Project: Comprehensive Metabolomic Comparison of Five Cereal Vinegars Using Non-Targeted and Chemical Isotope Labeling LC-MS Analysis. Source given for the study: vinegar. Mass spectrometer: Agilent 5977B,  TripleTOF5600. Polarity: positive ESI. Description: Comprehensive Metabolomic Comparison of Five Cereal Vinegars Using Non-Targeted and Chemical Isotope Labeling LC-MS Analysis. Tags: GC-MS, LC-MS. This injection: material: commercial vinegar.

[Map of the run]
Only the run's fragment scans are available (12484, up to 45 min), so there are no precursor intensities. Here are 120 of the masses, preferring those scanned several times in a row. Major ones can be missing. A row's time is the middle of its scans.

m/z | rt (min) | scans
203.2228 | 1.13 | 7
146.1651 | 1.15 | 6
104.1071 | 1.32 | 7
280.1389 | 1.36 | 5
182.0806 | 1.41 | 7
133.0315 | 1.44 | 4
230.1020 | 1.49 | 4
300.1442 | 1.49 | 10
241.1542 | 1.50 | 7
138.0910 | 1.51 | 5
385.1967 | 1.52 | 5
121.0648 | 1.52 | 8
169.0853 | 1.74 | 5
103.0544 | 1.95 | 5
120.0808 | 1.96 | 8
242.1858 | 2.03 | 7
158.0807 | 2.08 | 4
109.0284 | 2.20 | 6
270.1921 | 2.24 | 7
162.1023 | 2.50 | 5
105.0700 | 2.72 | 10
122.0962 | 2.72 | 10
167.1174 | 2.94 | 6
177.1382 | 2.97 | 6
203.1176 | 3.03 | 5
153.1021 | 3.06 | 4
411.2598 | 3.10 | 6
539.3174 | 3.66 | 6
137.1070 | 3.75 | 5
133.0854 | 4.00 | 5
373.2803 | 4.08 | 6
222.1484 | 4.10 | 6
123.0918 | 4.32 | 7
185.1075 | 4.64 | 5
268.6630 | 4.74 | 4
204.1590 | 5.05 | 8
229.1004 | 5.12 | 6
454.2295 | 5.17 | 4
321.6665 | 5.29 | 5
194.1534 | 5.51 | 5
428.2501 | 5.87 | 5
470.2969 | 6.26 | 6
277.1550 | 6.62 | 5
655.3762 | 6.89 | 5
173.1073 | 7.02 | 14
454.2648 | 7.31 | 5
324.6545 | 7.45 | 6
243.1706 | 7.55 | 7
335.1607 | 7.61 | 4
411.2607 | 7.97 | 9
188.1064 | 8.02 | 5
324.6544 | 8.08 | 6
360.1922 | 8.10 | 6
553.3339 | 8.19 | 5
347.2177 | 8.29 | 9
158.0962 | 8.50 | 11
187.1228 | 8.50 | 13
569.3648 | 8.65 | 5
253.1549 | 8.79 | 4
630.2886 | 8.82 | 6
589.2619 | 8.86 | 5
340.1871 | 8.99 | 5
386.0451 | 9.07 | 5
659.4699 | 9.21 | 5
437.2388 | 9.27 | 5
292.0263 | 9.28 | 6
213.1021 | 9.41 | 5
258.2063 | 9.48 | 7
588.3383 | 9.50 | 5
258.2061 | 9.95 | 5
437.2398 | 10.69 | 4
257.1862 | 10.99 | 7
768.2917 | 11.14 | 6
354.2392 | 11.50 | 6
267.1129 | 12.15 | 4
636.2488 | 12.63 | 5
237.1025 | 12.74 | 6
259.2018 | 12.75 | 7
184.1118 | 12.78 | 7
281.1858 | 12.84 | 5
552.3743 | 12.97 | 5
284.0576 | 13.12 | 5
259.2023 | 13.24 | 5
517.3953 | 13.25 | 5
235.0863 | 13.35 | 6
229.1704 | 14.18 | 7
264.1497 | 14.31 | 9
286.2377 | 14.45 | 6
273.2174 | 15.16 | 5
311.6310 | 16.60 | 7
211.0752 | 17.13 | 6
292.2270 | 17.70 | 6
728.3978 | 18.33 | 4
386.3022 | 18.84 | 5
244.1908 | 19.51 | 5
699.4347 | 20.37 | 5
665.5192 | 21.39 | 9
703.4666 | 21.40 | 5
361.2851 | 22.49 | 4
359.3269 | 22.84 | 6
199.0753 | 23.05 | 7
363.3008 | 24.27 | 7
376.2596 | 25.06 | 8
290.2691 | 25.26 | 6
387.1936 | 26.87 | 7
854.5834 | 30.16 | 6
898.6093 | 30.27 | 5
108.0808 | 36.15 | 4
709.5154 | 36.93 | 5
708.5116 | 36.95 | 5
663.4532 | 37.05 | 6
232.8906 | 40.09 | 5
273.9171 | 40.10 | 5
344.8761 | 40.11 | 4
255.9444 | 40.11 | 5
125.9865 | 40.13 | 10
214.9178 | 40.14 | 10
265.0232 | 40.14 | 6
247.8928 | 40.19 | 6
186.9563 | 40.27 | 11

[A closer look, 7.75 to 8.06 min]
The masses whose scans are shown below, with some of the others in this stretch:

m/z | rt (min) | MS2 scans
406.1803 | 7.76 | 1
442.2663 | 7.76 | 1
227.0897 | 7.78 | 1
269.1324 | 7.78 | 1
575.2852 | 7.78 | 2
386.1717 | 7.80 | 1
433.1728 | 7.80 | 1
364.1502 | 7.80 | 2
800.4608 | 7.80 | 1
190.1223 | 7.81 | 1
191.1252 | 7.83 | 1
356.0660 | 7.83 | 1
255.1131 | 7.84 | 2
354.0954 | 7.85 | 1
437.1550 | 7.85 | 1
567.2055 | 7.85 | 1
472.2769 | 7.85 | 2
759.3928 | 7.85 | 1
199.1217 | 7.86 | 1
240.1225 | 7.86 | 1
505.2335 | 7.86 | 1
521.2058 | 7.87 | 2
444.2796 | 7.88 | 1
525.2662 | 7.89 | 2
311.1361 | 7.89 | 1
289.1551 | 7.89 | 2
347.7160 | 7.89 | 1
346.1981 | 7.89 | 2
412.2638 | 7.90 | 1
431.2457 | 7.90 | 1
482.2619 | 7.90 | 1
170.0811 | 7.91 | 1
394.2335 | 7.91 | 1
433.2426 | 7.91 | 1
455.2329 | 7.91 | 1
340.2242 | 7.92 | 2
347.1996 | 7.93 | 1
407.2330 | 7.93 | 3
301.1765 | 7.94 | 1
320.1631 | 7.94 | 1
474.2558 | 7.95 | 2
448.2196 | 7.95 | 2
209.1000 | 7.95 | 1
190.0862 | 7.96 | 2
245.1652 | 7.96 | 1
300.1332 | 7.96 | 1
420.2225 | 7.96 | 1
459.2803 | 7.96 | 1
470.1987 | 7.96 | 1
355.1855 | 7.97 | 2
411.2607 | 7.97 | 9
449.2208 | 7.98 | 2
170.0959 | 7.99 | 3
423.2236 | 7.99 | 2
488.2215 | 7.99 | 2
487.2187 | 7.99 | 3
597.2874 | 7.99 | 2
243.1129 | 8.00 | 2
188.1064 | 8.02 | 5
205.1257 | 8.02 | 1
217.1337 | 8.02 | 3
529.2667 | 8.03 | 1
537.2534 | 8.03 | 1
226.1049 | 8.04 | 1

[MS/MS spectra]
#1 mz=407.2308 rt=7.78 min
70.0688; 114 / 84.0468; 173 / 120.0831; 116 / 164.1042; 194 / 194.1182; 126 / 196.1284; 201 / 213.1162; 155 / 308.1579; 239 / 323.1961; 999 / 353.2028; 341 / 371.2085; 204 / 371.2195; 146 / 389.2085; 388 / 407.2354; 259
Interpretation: Losses from the precursor: 2 H2O to 371.2085.

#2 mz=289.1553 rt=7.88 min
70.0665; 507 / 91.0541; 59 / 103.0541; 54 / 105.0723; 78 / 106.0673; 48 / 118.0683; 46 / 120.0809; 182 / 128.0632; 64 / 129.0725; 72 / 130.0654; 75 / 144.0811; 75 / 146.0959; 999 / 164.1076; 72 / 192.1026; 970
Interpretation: Ion C16H21N2O3+, likely [M+H]+ of C16H20N2O3; structure open. Likely class: Carboxylic acids and derivatives.
Peak assignments: 192.1026: C11H14NO2+ loss of C5H7NO; 164.1076: C10H14NO+; 146.0959: C10H12N+; 144.0811: C10H10N+; 130.0654: C9H8N+; 120.0809: C8H10N+; 103.0541: C8H7+; 91.0541: C7H7+

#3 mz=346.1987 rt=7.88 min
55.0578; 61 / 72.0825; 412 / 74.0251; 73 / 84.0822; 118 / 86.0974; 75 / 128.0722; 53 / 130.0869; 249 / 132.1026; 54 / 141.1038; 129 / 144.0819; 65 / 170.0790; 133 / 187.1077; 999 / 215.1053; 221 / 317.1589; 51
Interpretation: Fragments with one fitting formula: 144.0819 C10H10N+, 132.1026 C6H14NO2+, 130.0869 C6H12NO2+, 86.0974 C5H12N+.

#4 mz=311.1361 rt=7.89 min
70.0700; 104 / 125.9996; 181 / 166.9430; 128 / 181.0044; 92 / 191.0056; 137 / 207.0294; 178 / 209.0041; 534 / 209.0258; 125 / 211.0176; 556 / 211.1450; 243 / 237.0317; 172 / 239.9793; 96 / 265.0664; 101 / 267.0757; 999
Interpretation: Appears at about the same time as scan 2, and together they fit one molecule, C16H20N2O3, as [M+H]+ there and [M+Na]+ here. The ion is then C16H20N2NaO3+.

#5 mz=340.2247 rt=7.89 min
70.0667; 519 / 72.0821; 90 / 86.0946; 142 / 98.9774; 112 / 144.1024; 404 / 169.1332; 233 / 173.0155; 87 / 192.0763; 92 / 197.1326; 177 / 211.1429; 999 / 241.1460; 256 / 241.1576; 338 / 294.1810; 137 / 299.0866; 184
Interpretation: Ion C17H30N3O4+, likely [M+H]+ of C17H29N3O4; structure open. A better scan would help confirm this.
Peak assignments: 294.1810: C15H24N3O3+ loss of C2H6O; 241.1576: C15H19N3+•; 241.1460: C16H19NO+•; 211.1429: C11H19N2O2+; 197.1326: C15H17+; 169.1332: C9H17N2O+; 144.1024: C7H14NO2+

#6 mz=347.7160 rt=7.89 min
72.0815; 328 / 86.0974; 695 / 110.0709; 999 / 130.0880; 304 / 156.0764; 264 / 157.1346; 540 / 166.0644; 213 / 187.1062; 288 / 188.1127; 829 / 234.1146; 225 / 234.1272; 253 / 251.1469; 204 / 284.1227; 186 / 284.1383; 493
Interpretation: Fragments with one fitting formula: 86.0974 C5H12N+, 72.0815 C4H10N+.

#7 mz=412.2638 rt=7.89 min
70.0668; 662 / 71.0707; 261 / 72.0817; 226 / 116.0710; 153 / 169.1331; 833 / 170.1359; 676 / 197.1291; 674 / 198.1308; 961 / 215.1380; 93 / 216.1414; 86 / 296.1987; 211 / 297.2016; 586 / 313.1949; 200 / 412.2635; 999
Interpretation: Composition C20H35N4O5+; not identified further. The selected precursor is its M+1 isotope peak.

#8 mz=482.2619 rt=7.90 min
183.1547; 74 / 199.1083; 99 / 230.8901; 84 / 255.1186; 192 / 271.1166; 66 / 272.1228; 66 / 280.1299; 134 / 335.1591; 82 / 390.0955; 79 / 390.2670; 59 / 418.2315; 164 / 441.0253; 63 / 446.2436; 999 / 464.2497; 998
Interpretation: Ranked ion formulas (unconfirmed): C25H37N3NaO5+ 0.11. Losses from the precursor: H2O to 464.2497, 2 H2O to 446.2436.

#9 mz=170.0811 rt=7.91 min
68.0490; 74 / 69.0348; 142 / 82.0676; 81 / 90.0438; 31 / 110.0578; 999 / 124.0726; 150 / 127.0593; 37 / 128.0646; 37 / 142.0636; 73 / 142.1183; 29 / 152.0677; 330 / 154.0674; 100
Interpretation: Best ion formula, uncertain: C8H12NO3+. Much of the strong signal is not assigned to this ion.

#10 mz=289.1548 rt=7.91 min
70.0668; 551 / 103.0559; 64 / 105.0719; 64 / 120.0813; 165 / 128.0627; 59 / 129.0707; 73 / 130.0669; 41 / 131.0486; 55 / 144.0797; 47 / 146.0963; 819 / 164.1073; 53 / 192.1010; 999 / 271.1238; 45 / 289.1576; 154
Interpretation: Ion C16H21N2O3+, likely [M+H]+ of C16H20N2O3; structure open. Likely class: Carboxylic acids and derivatives.
Peak assignments: 289.1576: precursor; 192.1010: C11H14NO2+ loss of C5H7NO; 164.1073: C10H14NO+; 146.0963: C10H12N+; 144.0797: C10H10N+; 131.0486: C9H7O+; 129.0707: C10H9+; 120.0813: C8H10N+

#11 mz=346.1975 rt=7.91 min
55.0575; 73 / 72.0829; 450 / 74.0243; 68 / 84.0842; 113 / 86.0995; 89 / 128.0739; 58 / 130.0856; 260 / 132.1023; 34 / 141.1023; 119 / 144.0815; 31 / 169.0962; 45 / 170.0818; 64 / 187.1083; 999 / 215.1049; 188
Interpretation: Ion C15H28N3O6+, likely [M+H]+ of C15H27N3O6; structure open.
Peak assignments: 215.1049: C12H13N3O+•; 187.1083: C8H15N2O3+; 170.0818: C8H12NO3+; 169.0962: C8H13N2O2+; 141.1023: C7H13N2O+; 130.0856: C6H12NO2+; 74.0243: C2H4NO2+

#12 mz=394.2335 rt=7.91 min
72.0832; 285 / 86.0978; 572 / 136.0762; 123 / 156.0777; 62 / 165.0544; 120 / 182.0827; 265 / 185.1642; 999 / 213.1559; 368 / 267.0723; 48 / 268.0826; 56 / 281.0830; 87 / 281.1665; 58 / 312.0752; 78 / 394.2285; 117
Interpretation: [M+H]+ of C20H31N3O5; a weak lead is Leu-Val-Tyr, CC(C)CC(N)C(=O)NC(C(=O)NC(Cc1ccc(O)cc1)C(=O)O)C(C)C or something close to it. Likely class: Polypeptides. A better scan would help confirm this.
Peak assignments: 281.1665: C18H21N2O+; 185.1642: C10H21N2O+; 182.0827: C12H10N2+•; 165.0544: C9H9O3+; 156.0777: C6H10N3O2+; 136.0762: C8H10NO+
Chance of each structure for C20H31N3O5 [M+H]+: 37% Leu-Val-Tyr, CC(C)CC(N)C(=O)NC(C(=O)NC(Cc1ccc(O)cc1)C(=O)O)C(C)C; 11% Ile-Val-Tyr, CCC(C)C(N)C(=O)NC(C(=O)NC(Cc1ccc(O)cc1)C(=O)O)C(C)C; 52% none of these

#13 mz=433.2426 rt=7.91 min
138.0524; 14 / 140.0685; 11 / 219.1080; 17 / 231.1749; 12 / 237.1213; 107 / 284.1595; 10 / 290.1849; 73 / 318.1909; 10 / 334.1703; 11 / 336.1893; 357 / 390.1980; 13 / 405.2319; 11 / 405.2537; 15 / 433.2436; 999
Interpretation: Ion C20H34N4NaO5+, likely [M+Na]+ of C20H34N4O5; structure open. Likely class: Polypeptides. Another ion of the same compound would help confirm this.
Peak assignments: 433.2436: precursor; 237.1213: C10H18N2NaO3+

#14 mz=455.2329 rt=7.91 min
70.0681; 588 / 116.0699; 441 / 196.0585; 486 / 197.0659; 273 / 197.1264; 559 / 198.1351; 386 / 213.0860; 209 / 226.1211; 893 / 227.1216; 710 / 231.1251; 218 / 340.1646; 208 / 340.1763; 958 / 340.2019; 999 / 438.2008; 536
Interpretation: Fragments with one fitting formula: 116.0699 C5H10NO2+.

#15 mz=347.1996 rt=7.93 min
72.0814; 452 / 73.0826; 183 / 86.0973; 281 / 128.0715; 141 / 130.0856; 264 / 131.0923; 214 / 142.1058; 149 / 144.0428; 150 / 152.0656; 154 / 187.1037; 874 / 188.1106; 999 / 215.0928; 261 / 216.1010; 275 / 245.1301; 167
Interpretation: Best ion formula, uncertain: C15H28N3O6+. The selected precursor is its M+1 isotope peak.

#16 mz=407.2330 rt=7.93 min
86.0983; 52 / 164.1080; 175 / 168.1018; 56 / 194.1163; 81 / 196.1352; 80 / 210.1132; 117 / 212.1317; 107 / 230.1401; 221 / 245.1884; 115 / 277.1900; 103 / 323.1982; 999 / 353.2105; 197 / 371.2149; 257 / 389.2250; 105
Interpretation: Losses from the precursor: H2O to 389.2250. Fragments with one fitting formula: 164.1080 C10H14NO+.

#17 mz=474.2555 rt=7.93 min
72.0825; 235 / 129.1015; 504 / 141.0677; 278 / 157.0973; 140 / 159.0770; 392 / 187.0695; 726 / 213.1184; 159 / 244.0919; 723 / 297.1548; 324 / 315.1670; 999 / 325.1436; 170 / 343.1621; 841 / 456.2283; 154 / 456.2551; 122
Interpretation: Ion C20H36N5O8+, likely [M+H]+ of C20H35N5O8; structure open.
Peak assignments: 343.1621: C14H23N4O6+; 325.1436: C18H19N3O3+•; 315.1670: C13H23N4O5+; 244.0919: C9H14N3O5+; 213.1184: C5H17N4O5+; 187.0695: C5H9N5O3+•; 159.0770: C6H11N2O3+; 157.0973: C7H13N2O2+; 129.1015: C6H13N2O+

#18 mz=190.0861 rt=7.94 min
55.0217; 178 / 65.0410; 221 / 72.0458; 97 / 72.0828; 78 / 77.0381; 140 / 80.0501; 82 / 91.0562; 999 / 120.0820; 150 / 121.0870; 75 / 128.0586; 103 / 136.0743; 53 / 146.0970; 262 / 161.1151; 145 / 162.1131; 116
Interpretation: Best ion formula, uncertain: C11H12NO2+. Much of the strong signal is not assigned to this ion.

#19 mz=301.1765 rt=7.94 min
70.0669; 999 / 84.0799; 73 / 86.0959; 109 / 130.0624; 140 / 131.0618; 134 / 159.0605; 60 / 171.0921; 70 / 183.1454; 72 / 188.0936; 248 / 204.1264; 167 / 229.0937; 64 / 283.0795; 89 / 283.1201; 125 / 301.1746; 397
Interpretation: Fragments with one fitting formula: 86.0959 C5H12N+, 84.0799 C5H10N+.

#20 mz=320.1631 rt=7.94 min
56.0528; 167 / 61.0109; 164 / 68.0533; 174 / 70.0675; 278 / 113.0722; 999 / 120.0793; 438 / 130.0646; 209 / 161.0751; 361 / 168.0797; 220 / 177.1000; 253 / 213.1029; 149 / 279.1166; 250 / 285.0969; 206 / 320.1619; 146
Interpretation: Best ion formula, uncertain: C13H26N3O4S+.
Peak assignments: 320.1619: precursor; 161.0751: C6H13N2OS+; 130.0646: C9H8N+; 113.0722: C5H9N2O+; 61.0109: C2H5S+
Chance of each structure for C13H25N3O4S [M+H]+: 19% Gly-Met-Leu, CSCCC(NC(=O)CN)C(=O)NC(CC(C)C)C(=O)O; 15% Gly-Met-Ile, CCC(C)C(NC(=O)C(CCSC)NC(=O)CN)C(=O)O; 6% Met-Gly-Leu, CSCCC(N)C(=O)NCC(=O)NC(CC(C)C)C(=O)O; 4% Met-Gly-Ile, CCC(C)C(NC(=O)CNC(=O)C(N)CCSC)C(=O)O; 56% none of these

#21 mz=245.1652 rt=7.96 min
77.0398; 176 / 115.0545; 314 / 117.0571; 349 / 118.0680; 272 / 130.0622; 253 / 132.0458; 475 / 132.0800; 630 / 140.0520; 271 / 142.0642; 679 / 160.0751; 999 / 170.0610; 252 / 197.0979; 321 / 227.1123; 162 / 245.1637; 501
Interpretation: Ranked ion formulas (unconfirmed): C15H21N2O+ 0.70. The first would be C15H20N2O as [M+H]+. Assuming C15H21N2O+: fragment formulas: 160.0751 C10H10NO+, 142.0642 C10H8N+, 132.0800 C9H10N+, 115.0545 C9H7+, 77.0398 C6H5+.

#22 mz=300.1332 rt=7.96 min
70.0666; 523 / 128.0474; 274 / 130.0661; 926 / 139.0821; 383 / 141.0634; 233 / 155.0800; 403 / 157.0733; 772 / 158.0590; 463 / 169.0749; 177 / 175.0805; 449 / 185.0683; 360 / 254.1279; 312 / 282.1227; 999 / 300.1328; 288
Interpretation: Ion C16H18N3O3+, likely [M+H]+ of C16H17N3O3; structure open.
Peak assignments: 300.1328: precursor; 282.1227: C16H16N3O2+ loss of H2O; 254.1279: C15H16N3O+ loss of CH2O2; 169.0749: C11H9N2+; 158.0590: C10H8NO+; 130.0661: C9H8N+
Chance of each structure for C16H17N3O3 [M+H]+: 52% O=C1C2CC3(O)c4ccccc4NC3N2C(=O)C2CCCN12; 48% none of these

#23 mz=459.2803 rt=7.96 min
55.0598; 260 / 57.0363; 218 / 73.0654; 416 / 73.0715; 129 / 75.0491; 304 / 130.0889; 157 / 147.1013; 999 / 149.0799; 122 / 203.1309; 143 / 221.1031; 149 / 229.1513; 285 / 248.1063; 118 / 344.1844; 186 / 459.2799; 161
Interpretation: Ion C20H43O11+, likely [M+H]+ of C20H42O11; structure open. A better scan would help confirm this.
Peak assignments: 459.2799: precursor; 344.1844: C17H28O7+•; 248.1063: C14H16O4+•; 221.1031: C9H17O6+; 149.0799: C6H13O4+; 147.1013: C7H15O3+; 73.0654: C4H9O+

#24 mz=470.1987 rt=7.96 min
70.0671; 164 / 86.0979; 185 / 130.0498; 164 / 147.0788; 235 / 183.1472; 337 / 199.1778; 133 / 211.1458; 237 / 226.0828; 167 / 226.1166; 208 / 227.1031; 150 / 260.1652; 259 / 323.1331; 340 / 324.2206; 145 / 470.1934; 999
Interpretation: Fragments with one fitting formula: 130.0498 C5H8NO3+.

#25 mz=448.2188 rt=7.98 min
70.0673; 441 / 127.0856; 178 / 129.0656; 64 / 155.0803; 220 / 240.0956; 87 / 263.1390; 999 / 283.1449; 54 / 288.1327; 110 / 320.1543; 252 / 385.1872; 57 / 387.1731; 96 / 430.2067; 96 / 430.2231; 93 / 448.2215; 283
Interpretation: Ion C21H30N5O6+, likely [M+H]+ of C21H29N5O6; structure open.
Peak assignments: 448.2215: precursor; 430.2067: C21H28N5O5+ loss of H2O; 385.1872: C20H25N4O4+ loss of CH5NO2; 320.1543: C11H22N5O6+; 288.1327: C15H18N3O3+; 283.1449: C17H19N2O2+; 263.1390: C14H19N2O3+; 240.0956: C5H14N5O6+; 129.0656: C5H9N2O2+
Chance of each structure for C21H29N5O6 [M+H]+: 16% CC(N)C(=O)NCC(=O)NCC(=O)N1CCCC1C(=O)NC(Cc1ccccc1)C(=O)O (in silico); 84% none of these

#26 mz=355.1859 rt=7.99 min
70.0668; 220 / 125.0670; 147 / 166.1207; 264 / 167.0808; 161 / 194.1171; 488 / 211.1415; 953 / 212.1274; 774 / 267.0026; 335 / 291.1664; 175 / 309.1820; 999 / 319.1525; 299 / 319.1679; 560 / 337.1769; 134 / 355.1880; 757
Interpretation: Losses from the precursor: H2O to 337.1769, CH2O2 to 309.1820.

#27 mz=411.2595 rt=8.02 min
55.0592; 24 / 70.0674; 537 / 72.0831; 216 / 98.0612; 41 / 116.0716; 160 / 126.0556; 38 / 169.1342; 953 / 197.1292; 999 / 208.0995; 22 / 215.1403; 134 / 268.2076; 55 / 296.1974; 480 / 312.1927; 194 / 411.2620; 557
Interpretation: Elutes with scan 13, and the two masses fit one molecule, C20H34N4O5, as [M+Na]+ there and [M+H]+ here. The ion is then C20H35N4O5+.
Peak assignments: 411.2620: precursor; 312.1927: C15H26N3O4+ loss of C5H9NO; 296.1974: C15H26N3O3+; 268.2076: C19H26N+; 215.1403: C10H19N2O3+; 197.1292: C10H17N2O2+; 169.1342: C9H17N2O+; 116.0716: C5H10NO2+; 98.0612: C5H8NO+
Chance of each structure for C20H34N4O5 [M+H]+: 21% CC(C)C(N)C(=O)N1CCCC1C(=O)NC(C(=O)N1CCCC1C(=O)O)C(C)C (in silico); 4% Pro-Val-Val-Pro, CC(C)C(NC(=O)C1CCCN1)C(=O)NC(C(=O)N1CCCC1C(=O)O)C(C)C; 75% none of these

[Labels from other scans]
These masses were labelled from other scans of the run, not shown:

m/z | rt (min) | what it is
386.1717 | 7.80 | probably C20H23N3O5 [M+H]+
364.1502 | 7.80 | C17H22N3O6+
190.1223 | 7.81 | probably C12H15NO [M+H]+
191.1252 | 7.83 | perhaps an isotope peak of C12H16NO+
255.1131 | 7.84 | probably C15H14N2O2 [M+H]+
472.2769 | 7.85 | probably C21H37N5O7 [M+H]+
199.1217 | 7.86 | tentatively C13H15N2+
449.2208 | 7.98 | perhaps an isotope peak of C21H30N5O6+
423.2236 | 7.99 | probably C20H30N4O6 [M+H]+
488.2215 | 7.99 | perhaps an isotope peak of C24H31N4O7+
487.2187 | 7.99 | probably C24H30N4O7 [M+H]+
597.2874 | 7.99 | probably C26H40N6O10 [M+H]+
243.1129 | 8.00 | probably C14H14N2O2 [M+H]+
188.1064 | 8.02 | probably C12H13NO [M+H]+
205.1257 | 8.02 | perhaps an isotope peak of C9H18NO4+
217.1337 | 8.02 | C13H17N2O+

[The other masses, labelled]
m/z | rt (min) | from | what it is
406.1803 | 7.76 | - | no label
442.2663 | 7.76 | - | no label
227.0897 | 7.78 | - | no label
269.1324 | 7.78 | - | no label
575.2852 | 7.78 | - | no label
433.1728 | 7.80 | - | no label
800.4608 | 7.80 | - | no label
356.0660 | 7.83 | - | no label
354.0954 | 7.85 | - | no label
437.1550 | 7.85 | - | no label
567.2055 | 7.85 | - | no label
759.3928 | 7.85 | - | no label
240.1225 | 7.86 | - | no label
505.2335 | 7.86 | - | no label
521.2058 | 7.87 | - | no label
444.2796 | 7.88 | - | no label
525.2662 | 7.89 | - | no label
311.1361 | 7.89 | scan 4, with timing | probably [M+Na]+ of the molecule that gives 289.1551 (C16H20N2O3)
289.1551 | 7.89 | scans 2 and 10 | probably C16H20N2O3 [M+H]+
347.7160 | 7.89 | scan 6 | no label
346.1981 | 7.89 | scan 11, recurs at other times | probably C15H27N3O6 [M+H]+ (perhaps background, or a peak's tail)
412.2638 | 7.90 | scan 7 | perhaps an isotope peak of C20H35N4O5+
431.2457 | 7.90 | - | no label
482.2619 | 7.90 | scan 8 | no label
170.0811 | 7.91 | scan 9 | tentatively C8H12NO3+ (the spectrum may be mixed)
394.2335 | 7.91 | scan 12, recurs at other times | tentatively Leu-Val-Tyr or an isomer, C20H31N3O5 [M+H]+ (perhaps background, or a peak's tail)
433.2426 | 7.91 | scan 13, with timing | probably [M+Na]+ of the molecule that gives 411.2607 (C20H34N4O5)
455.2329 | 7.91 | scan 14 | no label
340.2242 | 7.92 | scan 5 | probably C17H29N3O4 [M+H]+
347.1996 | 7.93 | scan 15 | perhaps an isotope peak of C15H28N3O6+
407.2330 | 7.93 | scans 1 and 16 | no label
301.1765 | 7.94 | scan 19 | no label
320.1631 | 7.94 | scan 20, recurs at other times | tentatively C13H26N3O4S+ (perhaps background, or a peak's tail)
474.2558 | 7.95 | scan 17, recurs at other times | probably C20H35N5O8 [M+H]+ (perhaps background, or a peak's tail)
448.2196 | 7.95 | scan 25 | probably C21H29N5O6 [M+H]+
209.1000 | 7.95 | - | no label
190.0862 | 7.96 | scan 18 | tentatively C11H12NO2+ (the spectrum may be mixed)
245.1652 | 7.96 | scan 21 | no label
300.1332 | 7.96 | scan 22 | probably C16H17N3O3 [M+H]+
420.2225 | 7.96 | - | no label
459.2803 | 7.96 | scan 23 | probably C20H42O11 [M+H]+
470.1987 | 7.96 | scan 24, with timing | probably [M+Na]+ of the molecule that gives 448.2196 (C21H29N5O6)
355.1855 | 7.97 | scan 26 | no label
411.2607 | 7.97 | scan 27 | probably C20H34N4O5 [M+H]+
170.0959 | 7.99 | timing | probably [M+H-H2O]+ of the molecule that gives 188.1064 (C12H13NO)
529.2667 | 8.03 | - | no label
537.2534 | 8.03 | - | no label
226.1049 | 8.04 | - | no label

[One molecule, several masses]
- At 7.89 min, 2 masses probably come from one molecule, C16H20N2O3: 289.1551 [M+H]+ and 311.1361 [M+Na]+.
- At 7.95 min, 2 masses probably come from one molecule, C21H29N5O6: 448.2196 [M+H]+ and 470.1987 [M+Na]+.
- At 7.97 min, 2 masses probably come from one molecule, C20H34N4O5: 411.2607 [M+H]+ and 433.2426 [M+Na]+.
- At 8.02 min, 2 masses probably come from one molecule, C12H13NO: 188.1064 [M+H]+ and 170.0959 [M+H-H2O]+.